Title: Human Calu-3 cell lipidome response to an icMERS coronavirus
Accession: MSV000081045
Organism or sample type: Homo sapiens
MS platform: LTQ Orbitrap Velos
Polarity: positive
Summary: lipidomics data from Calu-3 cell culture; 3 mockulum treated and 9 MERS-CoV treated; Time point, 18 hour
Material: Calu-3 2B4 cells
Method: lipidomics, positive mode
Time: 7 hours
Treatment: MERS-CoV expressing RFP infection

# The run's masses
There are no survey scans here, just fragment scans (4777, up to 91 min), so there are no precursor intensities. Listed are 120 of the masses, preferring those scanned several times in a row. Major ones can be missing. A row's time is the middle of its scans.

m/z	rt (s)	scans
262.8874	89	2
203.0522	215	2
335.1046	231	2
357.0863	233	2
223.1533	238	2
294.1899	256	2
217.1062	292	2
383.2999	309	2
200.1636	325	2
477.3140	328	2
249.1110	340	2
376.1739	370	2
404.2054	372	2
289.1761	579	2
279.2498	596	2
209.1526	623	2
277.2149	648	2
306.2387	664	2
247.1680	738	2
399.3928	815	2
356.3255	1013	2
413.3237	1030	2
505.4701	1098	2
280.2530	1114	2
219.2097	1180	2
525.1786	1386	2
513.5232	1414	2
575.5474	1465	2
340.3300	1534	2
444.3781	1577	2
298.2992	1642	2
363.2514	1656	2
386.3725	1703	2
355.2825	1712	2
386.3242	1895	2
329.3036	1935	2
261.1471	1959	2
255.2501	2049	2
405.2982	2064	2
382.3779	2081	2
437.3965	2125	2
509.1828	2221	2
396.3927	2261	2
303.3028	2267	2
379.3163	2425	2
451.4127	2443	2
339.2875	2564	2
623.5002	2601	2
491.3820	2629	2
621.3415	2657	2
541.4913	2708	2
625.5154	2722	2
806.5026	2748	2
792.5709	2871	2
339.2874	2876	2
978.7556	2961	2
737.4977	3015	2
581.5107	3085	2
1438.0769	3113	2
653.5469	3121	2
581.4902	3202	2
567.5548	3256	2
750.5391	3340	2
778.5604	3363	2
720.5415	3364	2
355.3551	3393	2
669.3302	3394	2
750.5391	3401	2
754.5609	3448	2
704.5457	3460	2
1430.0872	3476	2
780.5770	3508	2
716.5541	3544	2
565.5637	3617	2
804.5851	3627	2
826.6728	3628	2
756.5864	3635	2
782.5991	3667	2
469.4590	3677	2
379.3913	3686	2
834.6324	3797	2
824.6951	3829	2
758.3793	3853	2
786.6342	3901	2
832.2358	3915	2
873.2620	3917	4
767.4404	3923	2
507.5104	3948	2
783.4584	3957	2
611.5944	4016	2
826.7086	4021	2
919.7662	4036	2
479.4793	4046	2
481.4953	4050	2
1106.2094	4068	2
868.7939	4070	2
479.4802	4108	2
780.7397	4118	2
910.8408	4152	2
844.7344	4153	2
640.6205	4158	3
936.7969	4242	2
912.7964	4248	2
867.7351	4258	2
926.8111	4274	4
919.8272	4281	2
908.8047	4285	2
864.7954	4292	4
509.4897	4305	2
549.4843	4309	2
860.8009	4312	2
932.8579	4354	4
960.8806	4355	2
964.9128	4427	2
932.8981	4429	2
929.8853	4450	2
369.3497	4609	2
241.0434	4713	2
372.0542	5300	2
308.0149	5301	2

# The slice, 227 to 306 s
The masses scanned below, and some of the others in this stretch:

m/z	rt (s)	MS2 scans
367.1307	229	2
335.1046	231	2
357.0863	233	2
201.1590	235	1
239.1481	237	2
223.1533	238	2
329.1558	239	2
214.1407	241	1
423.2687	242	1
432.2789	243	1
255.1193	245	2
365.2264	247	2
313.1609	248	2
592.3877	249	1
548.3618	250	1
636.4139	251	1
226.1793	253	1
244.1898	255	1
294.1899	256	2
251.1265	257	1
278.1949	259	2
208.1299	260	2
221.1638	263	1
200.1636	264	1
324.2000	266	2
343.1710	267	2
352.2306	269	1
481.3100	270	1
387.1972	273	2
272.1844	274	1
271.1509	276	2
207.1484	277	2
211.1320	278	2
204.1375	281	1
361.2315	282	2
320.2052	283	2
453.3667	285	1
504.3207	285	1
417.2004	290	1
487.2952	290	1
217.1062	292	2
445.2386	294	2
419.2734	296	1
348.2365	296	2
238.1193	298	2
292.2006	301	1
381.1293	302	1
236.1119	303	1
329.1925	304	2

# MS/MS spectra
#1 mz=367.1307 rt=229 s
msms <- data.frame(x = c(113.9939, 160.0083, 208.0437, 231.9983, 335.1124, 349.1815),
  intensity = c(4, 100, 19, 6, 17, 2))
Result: [M+H]+ of C17H22N2O5S; best candidate, uncertain: COC(=O)C(NC(=O)Cc1ccccc1)C1NC(C(=O)O)C(C)(C)S1. This scan alone may not settle the call. Estimated probability 0.67.
Structure candidates for C17H22N2O5S [M+H]+, most likely first: COC(=O)C(NC(=O)Cc1ccccc1)C1NC(C(=O)O)C(C)(C)S1: 67%; none of these: 33%

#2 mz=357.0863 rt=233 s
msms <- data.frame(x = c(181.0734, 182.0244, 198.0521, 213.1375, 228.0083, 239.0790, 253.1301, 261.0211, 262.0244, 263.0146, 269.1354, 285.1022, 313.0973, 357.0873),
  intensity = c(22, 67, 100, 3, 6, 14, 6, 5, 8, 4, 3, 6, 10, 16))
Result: [M+Na]+ of C16H18N2O4S; probably Penicillin G, CC1(C)SC2C(NC(=O)Cc3ccccc3)C(=O)N2C1C(=O)O or a near isomer. Estimated probability 0.89. Likely class: Peptidomimetics.
Annotated peaks: m/z 181.0734 C10H10N2Na+; m/z 198.0521 C10H9NNaO2+; m/z 228.0083 C10H7NNaO2S+; m/z 239.0790 C12H12N2NaO2+; m/z 253.1301 C14H18N2NaO+; m/z 261.0211 C13H9O4S+; m/z 285.1022 C14H18N2NaOS+; m/z 313.0973 C15H18N2NaO2S+; m/z 357.0873 precursor

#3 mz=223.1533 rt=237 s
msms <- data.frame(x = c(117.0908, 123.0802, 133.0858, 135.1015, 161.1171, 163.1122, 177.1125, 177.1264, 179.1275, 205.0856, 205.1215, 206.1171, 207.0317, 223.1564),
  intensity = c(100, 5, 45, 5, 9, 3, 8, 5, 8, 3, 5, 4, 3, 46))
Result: [M+H]+ of C10H22O5; best candidate, uncertain: 3,6,9,12-Tetraoxatetradecan-1-ol, CCOCCOCCOCCOCCO. Estimated probability 0.68.
Annotated peaks: m/z 117.0908 C6H13O2+; m/z 123.0802 C8H11O+; m/z 133.0858 C6H13O3+; m/z 135.1015 C6H15O3+; m/z 161.1171 C8H17O3+; m/z 177.1125 C8H17O4+; m/z 179.1275 C8H19O4+; m/z 223.1564 precursor
Structure candidates for C10H22O5 [M+H]+, most likely first: 3,6,9,12-Tetraoxatetradecan-1-ol, CCOCCOCCOCCOCCO: 68%; none of these: 32%

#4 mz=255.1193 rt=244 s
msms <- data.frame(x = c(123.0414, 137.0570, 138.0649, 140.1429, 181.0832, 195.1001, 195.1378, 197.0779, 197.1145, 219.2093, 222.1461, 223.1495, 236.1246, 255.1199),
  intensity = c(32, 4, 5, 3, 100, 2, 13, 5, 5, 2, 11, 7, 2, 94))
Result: Best ion formula, uncertain: C11H20NaO5+. Estimated probability 0.65.
Annotated peaks: m/z 123.0414 C5H8NaO2+; m/z 137.0570 C6H10NaO2+; m/z 181.0832 C8H14NaO3+; m/z 197.0779 C8H14NaO4+; m/z 197.1145 C9H18NaO3+; m/z 255.1199 precursor

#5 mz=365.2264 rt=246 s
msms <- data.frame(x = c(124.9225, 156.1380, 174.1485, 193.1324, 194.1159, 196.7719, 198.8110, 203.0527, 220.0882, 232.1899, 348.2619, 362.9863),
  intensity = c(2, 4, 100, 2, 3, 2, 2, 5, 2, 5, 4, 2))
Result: Fragments with one fitting formula: 174.1485 C9H20NO2+. Tentative formulas, best first: C16H33N2O7+, score 0.25. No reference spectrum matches.

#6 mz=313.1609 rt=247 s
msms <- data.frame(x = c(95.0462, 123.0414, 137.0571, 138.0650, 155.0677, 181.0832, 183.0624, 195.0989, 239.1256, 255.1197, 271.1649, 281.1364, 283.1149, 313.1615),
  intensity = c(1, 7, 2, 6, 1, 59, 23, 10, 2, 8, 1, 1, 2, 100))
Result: Ion C14H26NaO6+, likely [M+Na]+ of C14H26O6; structure open. Estimated probability 0.88.
Annotated peaks: m/z 123.0414 C5H8NaO2+; m/z 181.0832 C8H14NaO3+; m/z 183.0624 C7H12NaO4+; m/z 195.0989 C9H16NaO3+; m/z 255.1197 C11H20NaO5+; m/z 313.1615 precursor

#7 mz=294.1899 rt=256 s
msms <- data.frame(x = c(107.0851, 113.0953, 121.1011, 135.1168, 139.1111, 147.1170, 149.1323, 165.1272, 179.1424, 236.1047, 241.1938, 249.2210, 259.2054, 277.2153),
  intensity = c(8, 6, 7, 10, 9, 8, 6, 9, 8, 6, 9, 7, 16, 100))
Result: Fragments with one fitting formula: 165.1272 C11H17O+, 149.1323 C11H17+, 147.1170 C11H15+, 135.1168 C10H15+, 121.1011 C9H13+, 107.0851 C8H11+. Formula: undetermined. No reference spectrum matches.

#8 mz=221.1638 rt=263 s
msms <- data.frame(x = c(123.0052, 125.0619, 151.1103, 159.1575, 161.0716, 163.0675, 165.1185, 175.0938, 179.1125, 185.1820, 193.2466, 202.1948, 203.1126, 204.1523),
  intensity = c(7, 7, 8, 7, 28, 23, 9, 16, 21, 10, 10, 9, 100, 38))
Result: Best ion formula, uncertain: C13H21N2O+. This scan alone may not settle the call. Much of the strong signal is not assigned to this ion.

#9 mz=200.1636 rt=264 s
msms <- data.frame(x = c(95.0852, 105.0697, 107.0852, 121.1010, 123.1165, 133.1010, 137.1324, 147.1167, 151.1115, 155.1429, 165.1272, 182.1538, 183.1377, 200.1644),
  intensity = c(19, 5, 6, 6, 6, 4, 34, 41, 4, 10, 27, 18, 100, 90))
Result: Ion formula C11H22NO2+; adduct and structure open. Estimated probability 0.97.
Annotated peaks: m/z 95.0852 C7H11+; m/z 105.0697 C8H9+; m/z 107.0852 C8H11+; m/z 121.1010 C9H13+; m/z 123.1165 C9H15+; m/z 137.1324 C10H17+; m/z 147.1167 C11H15+; m/z 151.1115 C10H15O+; m/z 155.1429 C10H19O+; m/z 165.1272 C11H17O+; m/z 182.1538 C11H20NO+; m/z 183.1377 C11H19O2+; m/z 200.1644 precursor

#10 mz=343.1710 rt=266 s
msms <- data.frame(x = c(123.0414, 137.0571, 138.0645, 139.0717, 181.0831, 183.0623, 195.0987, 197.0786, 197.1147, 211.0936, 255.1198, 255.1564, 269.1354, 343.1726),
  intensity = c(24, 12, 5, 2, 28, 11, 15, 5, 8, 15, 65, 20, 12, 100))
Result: Precursor loses C6H10O4 to 197.1147. Tentative formulas, best first: C15H28NaO7+, score 0.49. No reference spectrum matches.

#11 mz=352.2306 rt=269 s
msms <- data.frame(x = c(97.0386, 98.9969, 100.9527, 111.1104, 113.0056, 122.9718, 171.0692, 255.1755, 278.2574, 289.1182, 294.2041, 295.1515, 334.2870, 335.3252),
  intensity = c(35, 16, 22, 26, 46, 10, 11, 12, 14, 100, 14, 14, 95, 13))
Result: Best ion formula, uncertain: C16H34NO7+. This scan alone may not settle the call. Much of the strong signal is not assigned to this ion.

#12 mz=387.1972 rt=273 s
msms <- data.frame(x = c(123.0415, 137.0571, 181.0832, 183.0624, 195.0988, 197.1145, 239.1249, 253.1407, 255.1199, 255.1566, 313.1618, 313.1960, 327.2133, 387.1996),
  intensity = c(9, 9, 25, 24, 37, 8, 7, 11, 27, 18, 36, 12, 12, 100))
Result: Ion C17H32NaO8+, likely [M+Na]+ of C17H32O8; structure open. Estimated probability 0.85.
Annotated peaks: m/z 123.0415 C5H8NaO2+; m/z 137.0571 C6H10NaO2+; m/z 181.0832 C8H14NaO3+; m/z 183.0624 C7H12NaO4+; m/z 195.0988 C9H16NaO3+; m/z 197.1145 C9H18NaO3+; m/z 239.1249 C11H20NaO4+; m/z 253.1407 C12H22NaO4+; m/z 255.1199 C11H20NaO5+; m/z 255.1566 C12H24NaO4+; m/z 313.1618 C14H26NaO6+; m/z 387.1996 precursor

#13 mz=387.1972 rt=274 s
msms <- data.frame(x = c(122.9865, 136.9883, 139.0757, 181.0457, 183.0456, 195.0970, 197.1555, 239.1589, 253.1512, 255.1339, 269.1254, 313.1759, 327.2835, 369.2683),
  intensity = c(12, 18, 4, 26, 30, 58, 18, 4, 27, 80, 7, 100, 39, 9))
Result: Best ion formula, uncertain: C17H32NaO8+. This scan alone may not settle the call. Much of the strong signal is not assigned to this ion.

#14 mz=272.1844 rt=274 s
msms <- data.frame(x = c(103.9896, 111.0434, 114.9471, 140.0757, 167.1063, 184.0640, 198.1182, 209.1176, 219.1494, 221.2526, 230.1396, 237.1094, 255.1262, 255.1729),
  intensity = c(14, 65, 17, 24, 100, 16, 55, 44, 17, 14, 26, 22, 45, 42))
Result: Best ion formula, uncertain: C14H26NO4+.

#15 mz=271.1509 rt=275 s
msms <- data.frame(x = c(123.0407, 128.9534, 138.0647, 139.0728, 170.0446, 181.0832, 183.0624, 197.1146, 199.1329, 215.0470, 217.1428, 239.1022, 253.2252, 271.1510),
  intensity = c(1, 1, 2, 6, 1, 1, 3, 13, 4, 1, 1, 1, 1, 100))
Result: Formula: undetermined. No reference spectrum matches.

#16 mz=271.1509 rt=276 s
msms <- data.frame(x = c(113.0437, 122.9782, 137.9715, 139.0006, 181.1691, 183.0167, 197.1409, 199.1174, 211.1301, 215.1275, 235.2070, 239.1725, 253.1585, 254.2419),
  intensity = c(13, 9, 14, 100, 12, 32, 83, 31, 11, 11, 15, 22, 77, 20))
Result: Precursor loses C2H4O2 to 211.1301. Formula: undetermined. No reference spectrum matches.

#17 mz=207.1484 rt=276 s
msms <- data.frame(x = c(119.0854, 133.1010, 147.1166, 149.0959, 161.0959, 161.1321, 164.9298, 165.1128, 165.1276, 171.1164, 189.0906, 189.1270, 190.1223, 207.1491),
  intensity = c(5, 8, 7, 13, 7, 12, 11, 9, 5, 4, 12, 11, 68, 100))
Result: Best ion formula, uncertain: C12H19N2O+. Estimated probability 0.70.
Annotated peaks: m/z 119.0854 C9H11+; m/z 133.1010 C10H13+; m/z 147.1166 C11H15+; m/z 149.0959 C10H13O+; m/z 161.0959 C11H13O+; m/z 165.1276 C11H17O+; m/z 190.1223 C12H16NO+; m/z 207.1491 precursor

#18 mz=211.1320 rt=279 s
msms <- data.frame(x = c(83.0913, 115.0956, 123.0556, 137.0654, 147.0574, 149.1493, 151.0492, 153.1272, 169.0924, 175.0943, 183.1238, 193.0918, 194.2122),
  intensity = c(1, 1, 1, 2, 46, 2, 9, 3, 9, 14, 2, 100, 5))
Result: Ion formula C12H19O3+; adduct and structure open. This scan alone may not settle the call. Much of the strong signal is not assigned to this ion.

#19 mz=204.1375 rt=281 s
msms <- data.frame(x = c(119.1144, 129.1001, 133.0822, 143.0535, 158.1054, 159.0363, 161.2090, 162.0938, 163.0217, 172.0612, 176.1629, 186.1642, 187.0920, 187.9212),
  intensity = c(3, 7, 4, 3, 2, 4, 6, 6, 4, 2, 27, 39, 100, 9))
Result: Best ion formula, uncertain: C13H18NO+. This scan alone may not settle the call. Much of the strong signal is not assigned to this ion.

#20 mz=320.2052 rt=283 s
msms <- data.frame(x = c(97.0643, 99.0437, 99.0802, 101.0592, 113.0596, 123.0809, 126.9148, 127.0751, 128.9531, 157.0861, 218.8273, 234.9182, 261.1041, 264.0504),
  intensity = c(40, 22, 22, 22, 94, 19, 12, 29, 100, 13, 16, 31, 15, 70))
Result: Fragments with one fitting formula: 157.0861 C8H13O3+, 127.0751 C7H11O2+, 123.0809 C8H11O+, 113.0596 C6H9O2+, 101.0592 C5H9O2+, 99.0802 C6H11O+, 99.0437 C5H7O2+, 97.0643 C6H9O+. Formula: undetermined. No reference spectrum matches.

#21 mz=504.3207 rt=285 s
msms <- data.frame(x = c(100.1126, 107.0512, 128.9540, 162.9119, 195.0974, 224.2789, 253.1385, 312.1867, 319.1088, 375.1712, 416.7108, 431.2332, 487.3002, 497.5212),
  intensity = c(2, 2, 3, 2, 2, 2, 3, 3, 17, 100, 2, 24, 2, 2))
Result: Ion C29H47NO4P+, likely [M+NH4]+ of C29H43O4P; structure open. Estimated probability 0.72.
Annotated peaks: m/z 319.1088 C17H20O4P+; m/z 375.1712 C21H28O4P+; m/z 431.2332 C25H36O4P+
Structure candidates for C29H43O4P [M+NH4]+, most likely first: CC(C)(C)c1cc2c(c(C(C)(C)C)c1)OP(=O)(O)Oc1c(cc(C(C)(C)C)cc1C(C)(C)C)C2: 36%; none of these: 64%

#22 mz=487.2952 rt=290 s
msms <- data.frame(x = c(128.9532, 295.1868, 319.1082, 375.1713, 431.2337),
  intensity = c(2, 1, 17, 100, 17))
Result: [M+H]+ of C29H43O4P; best candidate, uncertain: CC(C)(C)c1cc2c(c(C(C)(C)C)c1)OP(=O)(O)Oc1c(cc(C(C)(C)C)cc1C(C)(C)C)C2. Estimated probability 0.52.
Annotated peaks: m/z 319.1082 C17H20O4P+; m/z 375.1713 C21H28O4P+; m/z 431.2337 C25H36O4P+
Structure candidates for C29H43O4P [M+H]+, most likely first: CC(C)(C)c1cc2c(c(C(C)(C)C)c1)OP(=O)(O)Oc1c(cc(C(C)(C)C)cc1C(C)(C)C)C2: 52%; CC(C)(C)c1ccc2c(C(C)(C)C)c1Cc1c(C(C)(C)C)ccc(c1C(C)(C)C)OP(=O)(O)O2: 4%; COP1(=O)Oc2c(cc(C(C)(C)C)cc2C(C)(C)C)-c2cc(C(C)(C)C)cc(C(C)(C)C)c2O1: 4%; CC(C)(C)c1cc2c(c(C(C)(C)C)c1)Cc1c(cc(C(C)(C)C)cc1C(C)(C)C)OP(=O)(O)O2: 4%; none of these: 36%

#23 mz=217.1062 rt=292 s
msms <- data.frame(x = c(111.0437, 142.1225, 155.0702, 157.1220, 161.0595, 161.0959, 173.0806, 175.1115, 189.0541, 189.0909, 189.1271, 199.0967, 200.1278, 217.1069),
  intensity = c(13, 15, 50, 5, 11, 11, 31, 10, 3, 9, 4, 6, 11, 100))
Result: Best ion formula, uncertain: C10H17O5+. Estimated probability 0.54.
Annotated peaks: m/z 111.0437 C6H7O2+; m/z 155.0702 C8H11O3+; m/z 173.0806 C8H13O4+; m/z 199.0967 C10H15O4+; m/z 217.1069 precursor

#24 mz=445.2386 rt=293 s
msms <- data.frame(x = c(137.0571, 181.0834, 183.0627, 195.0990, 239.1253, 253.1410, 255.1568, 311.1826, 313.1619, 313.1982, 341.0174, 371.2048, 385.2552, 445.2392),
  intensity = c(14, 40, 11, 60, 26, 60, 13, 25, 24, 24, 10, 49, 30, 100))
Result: Best ion formula, uncertain: C20H38NaO9+. Estimated probability 0.69.
Annotated peaks: m/z 137.0571 C6H10NaO2+; m/z 181.0834 C8H14NaO3+; m/z 183.0627 C7H12NaO4+; m/z 195.0990 C9H16NaO3+; m/z 239.1253 C11H20NaO4+; m/z 253.1410 C12H22NaO4+; m/z 255.1568 C12H24NaO4+; m/z 311.1826 C15H28NaO5+; m/z 313.1619 C14H26NaO6+; m/z 313.1982 C15H30NaO5+; m/z 445.2392 precursor

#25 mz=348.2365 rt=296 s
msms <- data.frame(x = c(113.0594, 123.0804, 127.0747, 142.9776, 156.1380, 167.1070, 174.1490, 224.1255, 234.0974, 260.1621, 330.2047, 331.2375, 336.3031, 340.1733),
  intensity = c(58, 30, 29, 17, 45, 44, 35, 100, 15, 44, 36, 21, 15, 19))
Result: Ion formula C17H34NO6+; adduct and structure open. This scan alone may not settle the call. Estimated probability 0.97.
Annotated peaks: m/z 113.0594 C6H9O2+; m/z 123.0804 C8H11O+; m/z 127.0747 C7H11O2+; m/z 156.1380 C9H18NO+; m/z 167.1070 C10H15O2+; m/z 174.1490 C9H20NO2+; m/z 234.0974 C9H16NO6+

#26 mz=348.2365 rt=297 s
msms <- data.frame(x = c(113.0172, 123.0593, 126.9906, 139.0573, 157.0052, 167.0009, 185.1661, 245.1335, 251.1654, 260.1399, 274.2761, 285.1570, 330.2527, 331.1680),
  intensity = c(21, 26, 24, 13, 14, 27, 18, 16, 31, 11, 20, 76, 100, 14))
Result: Best ion formula, uncertain: C17H34NO6+. This scan alone may not settle the call. Much of the strong signal is not assigned to this ion.

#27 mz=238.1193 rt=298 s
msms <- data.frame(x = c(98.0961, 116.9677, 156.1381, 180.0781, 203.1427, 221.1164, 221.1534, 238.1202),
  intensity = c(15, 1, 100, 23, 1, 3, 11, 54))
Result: Fragments with one fitting formula: 156.1381 C9H18NO+, 98.0961 C6H12N+. Tentative formulas, best first: C9H21NO4P+, score 0.40. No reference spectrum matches.

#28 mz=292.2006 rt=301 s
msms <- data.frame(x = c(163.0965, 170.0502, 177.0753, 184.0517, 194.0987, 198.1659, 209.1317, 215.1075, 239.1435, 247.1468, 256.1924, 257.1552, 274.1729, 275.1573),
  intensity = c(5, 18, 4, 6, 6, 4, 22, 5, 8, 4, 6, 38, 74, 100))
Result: Ion formula C16H26N3O2+; adduct and structure open. This scan alone may not settle the call. Much of the strong signal is not assigned to this ion.

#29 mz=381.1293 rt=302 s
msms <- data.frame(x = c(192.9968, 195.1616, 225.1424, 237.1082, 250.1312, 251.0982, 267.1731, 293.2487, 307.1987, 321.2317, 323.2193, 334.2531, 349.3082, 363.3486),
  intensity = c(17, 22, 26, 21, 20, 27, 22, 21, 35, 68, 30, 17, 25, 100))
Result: Best ion formula, uncertain: C20H22NaO6+. Much of the strong signal is not assigned to this ion.

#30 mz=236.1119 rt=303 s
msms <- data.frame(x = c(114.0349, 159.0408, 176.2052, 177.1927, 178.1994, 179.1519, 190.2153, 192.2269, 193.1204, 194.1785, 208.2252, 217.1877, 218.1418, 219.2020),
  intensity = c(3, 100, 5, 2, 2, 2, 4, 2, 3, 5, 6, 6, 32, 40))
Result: Best ion formula, uncertain: C9H18NO6+. This scan alone may not settle the call. Much of the strong signal is not assigned to this ion.

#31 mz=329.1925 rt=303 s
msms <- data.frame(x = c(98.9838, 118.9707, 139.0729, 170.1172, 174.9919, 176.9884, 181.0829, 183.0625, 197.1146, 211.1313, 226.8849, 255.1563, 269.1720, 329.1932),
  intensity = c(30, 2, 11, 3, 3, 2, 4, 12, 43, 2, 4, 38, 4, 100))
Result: Precursor loses C2H4O2 to 269.1720. Fragments with one fitting formula: 170.1172 C9H16NO2+. Formula: undetermined. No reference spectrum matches.

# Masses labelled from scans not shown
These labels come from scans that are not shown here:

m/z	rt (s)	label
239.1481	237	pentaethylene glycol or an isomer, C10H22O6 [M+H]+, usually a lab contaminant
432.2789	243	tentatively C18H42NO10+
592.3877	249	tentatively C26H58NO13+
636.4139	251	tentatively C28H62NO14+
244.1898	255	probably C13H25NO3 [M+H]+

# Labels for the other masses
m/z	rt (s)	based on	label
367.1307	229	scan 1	tentatively COC(=O)C(NC(=O)Cc1ccccc1)C1NC(C(=O)O)C(C)(C)S1, C17H22N2O5S [M+H]+
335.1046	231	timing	probably [M+H]+ of the molecule that gives 357.0863 (likely Penicillin G or an isomer)
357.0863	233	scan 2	likely Penicillin G or an isomer, C16H18N2O4S [M+Na]+
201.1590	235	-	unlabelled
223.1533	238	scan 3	tentatively 3,6,9,12-Tetraoxatetradecan-1-ol, C10H22O5 [M+H]+, usually a lab contaminant
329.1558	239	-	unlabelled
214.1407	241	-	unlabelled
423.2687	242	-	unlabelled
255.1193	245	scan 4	tentatively C11H20NaO5+
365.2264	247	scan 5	unlabelled
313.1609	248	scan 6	probably C14H26O6 [M+Na]+
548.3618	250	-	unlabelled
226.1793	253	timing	probably [M+H-H2O]+ of the molecule that gives 244.1898 (C13H25NO3)
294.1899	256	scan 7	unlabelled
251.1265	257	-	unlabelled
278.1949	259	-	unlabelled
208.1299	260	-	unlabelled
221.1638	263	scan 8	tentatively C13H21N2O+ (the spectrum may be mixed)
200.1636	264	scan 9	C11H22NO2+
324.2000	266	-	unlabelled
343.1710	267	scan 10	unlabelled
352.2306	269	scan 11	tentatively C16H34NO7+ (the spectrum may be mixed)
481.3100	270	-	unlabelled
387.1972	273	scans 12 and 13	probably C17H32O8 [M+Na]+
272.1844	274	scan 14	tentatively C14H26NO4+
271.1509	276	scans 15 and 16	unlabelled
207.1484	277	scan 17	tentatively C12H19N2O+
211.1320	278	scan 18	probably C12H19O3+ (the spectrum may be mixed)
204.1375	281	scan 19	tentatively C13H18NO+ (the spectrum may be mixed)
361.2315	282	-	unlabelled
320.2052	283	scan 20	unlabelled
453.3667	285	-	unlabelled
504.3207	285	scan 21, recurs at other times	probably C29H43O4P [M+NH4]+ (perhaps background, or a peak's tail)
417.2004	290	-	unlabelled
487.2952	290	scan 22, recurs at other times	tentatively CC(C)(C)c1cc2c(c(C(C)(C)C)c1)OP(=O)(O)Oc1c(cc(C(C)(C)C)cc1C(C)(C)C)C2, C29H43O4P [M+H]+, usually a lab contaminant (perhaps background, or a peak's tail)
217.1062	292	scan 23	tentatively C10H17O5+
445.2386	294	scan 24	tentatively C20H38NaO9+
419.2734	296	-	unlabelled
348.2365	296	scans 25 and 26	probably C17H34NO6+
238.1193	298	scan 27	unlabelled
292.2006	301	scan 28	probably C16H26N3O2+ (the spectrum may be mixed)
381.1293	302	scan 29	tentatively C20H22NaO6+ (the spectrum may be mixed)
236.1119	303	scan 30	tentatively C9H18NO6+ (the spectrum may be mixed)
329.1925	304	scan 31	unlabelled

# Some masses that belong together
- At 233 s, 2 masses probably come from one molecule, likely Penicillin G or an isomer (C16H18N2O4S): 357.0863 [M+Na]+ and 335.1046 [M+H]+.
- At 255 s, 2 masses probably come from one molecule, C13H25NO3: 244.1898 [M+H]+ and 226.1793 [M+H-H2O]+.